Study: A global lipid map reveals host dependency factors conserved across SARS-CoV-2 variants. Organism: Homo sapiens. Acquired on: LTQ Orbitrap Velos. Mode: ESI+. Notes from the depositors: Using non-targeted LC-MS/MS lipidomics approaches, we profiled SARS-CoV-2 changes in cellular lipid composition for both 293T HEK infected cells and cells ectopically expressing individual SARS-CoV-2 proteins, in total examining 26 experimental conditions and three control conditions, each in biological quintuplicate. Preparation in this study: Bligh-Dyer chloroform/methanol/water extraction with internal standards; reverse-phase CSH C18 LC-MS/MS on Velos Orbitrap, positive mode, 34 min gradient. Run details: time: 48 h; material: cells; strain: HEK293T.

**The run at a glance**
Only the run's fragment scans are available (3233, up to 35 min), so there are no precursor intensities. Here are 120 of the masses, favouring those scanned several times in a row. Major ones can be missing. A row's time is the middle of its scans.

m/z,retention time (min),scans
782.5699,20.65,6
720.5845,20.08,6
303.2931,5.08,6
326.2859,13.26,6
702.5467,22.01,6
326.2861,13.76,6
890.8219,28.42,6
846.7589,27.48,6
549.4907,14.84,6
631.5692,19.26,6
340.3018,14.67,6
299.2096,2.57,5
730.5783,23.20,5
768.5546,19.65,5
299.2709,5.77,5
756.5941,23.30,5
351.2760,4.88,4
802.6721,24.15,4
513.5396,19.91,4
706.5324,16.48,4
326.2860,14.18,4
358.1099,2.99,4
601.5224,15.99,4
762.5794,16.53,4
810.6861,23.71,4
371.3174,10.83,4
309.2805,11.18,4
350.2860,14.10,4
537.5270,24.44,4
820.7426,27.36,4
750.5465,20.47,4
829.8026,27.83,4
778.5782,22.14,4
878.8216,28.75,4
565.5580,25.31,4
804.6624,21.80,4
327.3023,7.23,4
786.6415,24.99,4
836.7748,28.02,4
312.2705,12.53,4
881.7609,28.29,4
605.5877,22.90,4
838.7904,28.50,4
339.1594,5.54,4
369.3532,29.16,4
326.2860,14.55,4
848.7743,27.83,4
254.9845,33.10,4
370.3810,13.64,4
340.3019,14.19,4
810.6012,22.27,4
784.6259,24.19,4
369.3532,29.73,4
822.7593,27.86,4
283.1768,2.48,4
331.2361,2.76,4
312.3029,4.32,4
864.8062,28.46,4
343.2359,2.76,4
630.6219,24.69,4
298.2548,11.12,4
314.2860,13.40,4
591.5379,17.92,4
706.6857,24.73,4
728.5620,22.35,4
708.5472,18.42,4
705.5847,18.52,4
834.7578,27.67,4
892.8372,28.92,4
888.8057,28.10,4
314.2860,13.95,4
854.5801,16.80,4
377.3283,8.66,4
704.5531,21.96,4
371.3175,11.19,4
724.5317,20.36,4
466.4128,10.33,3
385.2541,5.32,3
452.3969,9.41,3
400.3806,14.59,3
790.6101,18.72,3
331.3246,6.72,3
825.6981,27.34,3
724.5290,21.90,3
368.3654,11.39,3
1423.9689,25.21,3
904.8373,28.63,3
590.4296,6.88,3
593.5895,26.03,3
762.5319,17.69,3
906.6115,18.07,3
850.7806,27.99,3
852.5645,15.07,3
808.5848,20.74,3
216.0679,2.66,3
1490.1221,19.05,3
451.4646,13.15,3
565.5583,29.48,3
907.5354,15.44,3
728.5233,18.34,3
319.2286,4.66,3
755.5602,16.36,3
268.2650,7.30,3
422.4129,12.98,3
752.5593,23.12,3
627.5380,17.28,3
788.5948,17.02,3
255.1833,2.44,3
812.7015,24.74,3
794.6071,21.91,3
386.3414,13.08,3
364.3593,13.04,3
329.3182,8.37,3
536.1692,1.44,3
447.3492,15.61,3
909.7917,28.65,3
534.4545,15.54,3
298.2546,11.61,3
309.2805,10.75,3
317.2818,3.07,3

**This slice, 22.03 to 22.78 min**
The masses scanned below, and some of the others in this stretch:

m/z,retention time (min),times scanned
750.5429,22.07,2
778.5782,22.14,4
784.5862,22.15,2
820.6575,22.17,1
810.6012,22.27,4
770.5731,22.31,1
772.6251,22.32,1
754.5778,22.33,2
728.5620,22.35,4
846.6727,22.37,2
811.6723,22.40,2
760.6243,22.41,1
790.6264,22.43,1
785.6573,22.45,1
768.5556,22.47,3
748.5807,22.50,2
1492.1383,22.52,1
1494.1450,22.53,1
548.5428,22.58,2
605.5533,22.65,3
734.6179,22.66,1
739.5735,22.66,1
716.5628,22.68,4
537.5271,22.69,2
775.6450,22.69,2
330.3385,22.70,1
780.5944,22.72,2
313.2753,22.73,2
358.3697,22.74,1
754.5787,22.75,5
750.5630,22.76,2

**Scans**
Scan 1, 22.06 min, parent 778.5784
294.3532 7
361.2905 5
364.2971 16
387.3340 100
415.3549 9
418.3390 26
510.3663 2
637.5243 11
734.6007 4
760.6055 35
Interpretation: Tentative composition C45H81NO7P+.

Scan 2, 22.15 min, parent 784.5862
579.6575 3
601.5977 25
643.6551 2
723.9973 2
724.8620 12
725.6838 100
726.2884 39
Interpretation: Tentative composition C42H84NNaO8P+. This scan alone may not settle the call. Much of the strong signal is not assigned to this ion.

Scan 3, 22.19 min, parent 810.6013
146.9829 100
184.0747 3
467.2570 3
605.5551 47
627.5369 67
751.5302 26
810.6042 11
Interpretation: The ion is C44H86NNaO8P+. This scan alone may not settle the call.
Peak assignments:
- 146.9829 C2H5NaO4P+
- 605.5551 C39H73O4+
- 751.5302 C41H77NaO8P+
- 810.6042 precursor

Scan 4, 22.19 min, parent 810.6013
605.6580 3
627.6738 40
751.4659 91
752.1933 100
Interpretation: Tentative composition C44H86NNaO8P+. This scan alone may not settle the call. Much of the strong signal is not assigned to this ion.

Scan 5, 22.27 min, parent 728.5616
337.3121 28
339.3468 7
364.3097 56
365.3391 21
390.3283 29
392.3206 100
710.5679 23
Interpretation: Tentative composition C41H79NO7P+. This scan alone may not settle the call.

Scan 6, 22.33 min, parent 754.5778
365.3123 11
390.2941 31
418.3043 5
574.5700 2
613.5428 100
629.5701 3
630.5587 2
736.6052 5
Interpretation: Tentative composition C43H81NO7P+.

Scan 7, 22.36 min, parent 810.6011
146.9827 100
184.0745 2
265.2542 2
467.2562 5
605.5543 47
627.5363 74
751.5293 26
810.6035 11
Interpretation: Tentative composition C44H86NNaO8P+. This scan alone may not settle the call.
Peak assignments:
- 146.9827 C2H5NaO4P+
- 467.2562 C23H41NaO6P+
- 605.5543 C39H73O4+
- 751.5293 C41H77NaO8P+
- 810.6035 precursor

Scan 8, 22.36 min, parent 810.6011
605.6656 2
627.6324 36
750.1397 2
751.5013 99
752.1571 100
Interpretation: Tentative composition C44H86NNaO8P+. This scan alone may not settle the call. Much of the strong signal is not assigned to this ion.

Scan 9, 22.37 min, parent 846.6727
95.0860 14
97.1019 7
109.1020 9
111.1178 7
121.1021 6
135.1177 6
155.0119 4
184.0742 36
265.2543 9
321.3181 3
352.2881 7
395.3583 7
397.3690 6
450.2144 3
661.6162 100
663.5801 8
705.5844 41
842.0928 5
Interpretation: Small ions: 135.1177 C10H15+, 121.1021 C9H13+, 111.1178 C8H15+, 109.1020 C8H13+, 97.1019 C7H13+, 95.0860 C7H11+. Formula: undetermined. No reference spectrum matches.

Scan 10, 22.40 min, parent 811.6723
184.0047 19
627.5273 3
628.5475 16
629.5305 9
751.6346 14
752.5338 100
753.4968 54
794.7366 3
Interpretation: The ion is C47H92N2O6P+. This scan alone may not settle the call. Much of the strong signal is not assigned to this ion.

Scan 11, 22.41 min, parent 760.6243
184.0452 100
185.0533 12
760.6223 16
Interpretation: Tentatively the lipid PA O-40:2 (C43H83O7P, [M+NH4]+).

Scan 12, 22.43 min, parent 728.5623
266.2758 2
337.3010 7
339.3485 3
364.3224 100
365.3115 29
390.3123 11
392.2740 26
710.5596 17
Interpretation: Tentative composition C41H79NO7P+. Class: Glycerophospholipids.
Peak assignments:
- 364.3224 C23H42NO2+

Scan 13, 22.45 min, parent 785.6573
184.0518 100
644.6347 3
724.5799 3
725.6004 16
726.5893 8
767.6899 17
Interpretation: Tentative composition C45H90N2O6P+.

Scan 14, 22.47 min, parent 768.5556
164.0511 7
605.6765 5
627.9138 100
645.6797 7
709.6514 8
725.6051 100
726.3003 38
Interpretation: The ion is C41H80NNaO8P+. This scan alone may not settle the call. Much of the strong signal is not assigned to this ion.

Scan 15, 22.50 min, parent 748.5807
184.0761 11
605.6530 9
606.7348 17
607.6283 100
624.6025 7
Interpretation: Tentative composition C41H81NO8P+. What was isolated is the M+2 isotope of that ion.

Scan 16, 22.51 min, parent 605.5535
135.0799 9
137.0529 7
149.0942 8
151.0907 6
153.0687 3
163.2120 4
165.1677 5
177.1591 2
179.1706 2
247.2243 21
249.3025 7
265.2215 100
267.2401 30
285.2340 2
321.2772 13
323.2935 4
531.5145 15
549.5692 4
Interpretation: Tentative composition C39H73O4+. This scan alone may not settle the call. Much of the strong signal is not assigned to this ion.

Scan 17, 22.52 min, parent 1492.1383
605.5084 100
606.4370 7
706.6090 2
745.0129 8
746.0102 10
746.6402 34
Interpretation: Tentative composition C82H161N2O16P2+. This ion alone may not settle the call. Much of the strong signal is not assigned to this ion.

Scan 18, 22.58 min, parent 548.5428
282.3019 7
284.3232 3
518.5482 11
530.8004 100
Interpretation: The ion is C36H70NO2+. This scan alone may not settle the call. Much of the strong signal is not assigned to this ion.

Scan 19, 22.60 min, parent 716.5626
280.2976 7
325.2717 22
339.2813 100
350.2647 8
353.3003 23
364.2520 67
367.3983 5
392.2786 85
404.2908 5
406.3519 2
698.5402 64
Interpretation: Tentative composition C40H79NO7P+.

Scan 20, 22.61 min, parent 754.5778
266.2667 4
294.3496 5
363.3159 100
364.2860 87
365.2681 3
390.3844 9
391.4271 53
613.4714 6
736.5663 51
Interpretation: Tentatively the lipid PE O-38:4 (C43H80NO7P, [M+H]+).
Peak assignments:
- 363.3159 C23H41NO2+•
- 364.2860 C22H38NO3+
- 736.5663 C43H79NO6P+

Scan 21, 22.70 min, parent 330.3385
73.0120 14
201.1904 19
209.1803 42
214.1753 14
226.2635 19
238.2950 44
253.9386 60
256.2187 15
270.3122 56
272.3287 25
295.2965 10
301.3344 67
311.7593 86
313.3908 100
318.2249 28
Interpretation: Tentative composition C20H44NO2+. Much of the strong signal is not assigned to this ion.

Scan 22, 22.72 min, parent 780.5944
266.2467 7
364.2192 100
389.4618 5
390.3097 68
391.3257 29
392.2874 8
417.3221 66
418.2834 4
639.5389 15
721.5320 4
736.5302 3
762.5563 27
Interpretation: Tentative composition C45H83NO7P+.

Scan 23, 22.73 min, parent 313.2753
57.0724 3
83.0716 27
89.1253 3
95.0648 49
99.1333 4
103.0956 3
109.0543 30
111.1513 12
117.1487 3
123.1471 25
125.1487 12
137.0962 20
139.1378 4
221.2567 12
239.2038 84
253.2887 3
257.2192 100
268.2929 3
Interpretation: The ion is C19H37O3+. This scan alone may not settle the call. Much of the strong signal is not assigned to this ion.

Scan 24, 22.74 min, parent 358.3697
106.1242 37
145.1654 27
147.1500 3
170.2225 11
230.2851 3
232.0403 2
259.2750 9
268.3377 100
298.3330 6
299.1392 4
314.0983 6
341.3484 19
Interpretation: The ion is C22H48NO2+. Much of the strong signal is not assigned to this ion.

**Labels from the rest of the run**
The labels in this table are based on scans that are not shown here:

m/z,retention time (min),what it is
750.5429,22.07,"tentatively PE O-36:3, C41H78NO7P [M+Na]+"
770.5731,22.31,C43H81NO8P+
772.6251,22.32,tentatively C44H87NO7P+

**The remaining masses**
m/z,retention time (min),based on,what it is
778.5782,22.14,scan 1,tentatively C45H81NO7P+
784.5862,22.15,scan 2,tentatively C42H84NNaO8P+ (the spectrum may be mixed)
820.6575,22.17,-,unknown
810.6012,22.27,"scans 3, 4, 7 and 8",probably C44H86NNaO8P+
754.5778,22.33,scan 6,tentatively C43H81NO7P+
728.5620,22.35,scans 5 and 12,tentatively C41H79NO7P+
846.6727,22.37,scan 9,unknown
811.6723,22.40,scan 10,probably C47H92N2O6P+ (the spectrum may be mixed)
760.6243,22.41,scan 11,"tentatively PA O-40:2, C43H83O7P [M+NH4]+"
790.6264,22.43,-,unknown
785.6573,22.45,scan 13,tentatively C45H90N2O6P+
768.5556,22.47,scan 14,probably C41H80NNaO8P+ (the spectrum may be mixed)
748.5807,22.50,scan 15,perhaps an isotope peak of C41H81NO8P+
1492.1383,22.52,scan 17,tentatively C82H161N2O16P2+ (the spectrum may be mixed)
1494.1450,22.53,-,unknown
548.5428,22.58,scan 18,probably C36H70NO2+ (the spectrum may be mixed)
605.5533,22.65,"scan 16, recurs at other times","tentatively C39H73O4+ (the spectrum may be mixed) (perhaps background, or a peak's tail)"
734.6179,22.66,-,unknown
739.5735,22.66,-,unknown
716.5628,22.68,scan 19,tentatively C40H79NO7P+
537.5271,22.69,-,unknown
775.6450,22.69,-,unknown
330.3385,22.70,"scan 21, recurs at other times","tentatively C20H44NO2+ (the spectrum may be mixed) (perhaps background, or a peak's tail)"
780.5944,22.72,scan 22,tentatively C45H83NO7P+
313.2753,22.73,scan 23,probably C19H37O3+ (the spectrum may be mixed)
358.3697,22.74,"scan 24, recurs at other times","probably C22H48NO2+ (the spectrum may be mixed) (perhaps background, or a peak's tail)"
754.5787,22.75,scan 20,"tentatively PE O-38:4, C43H80NO7P [M+H]+"
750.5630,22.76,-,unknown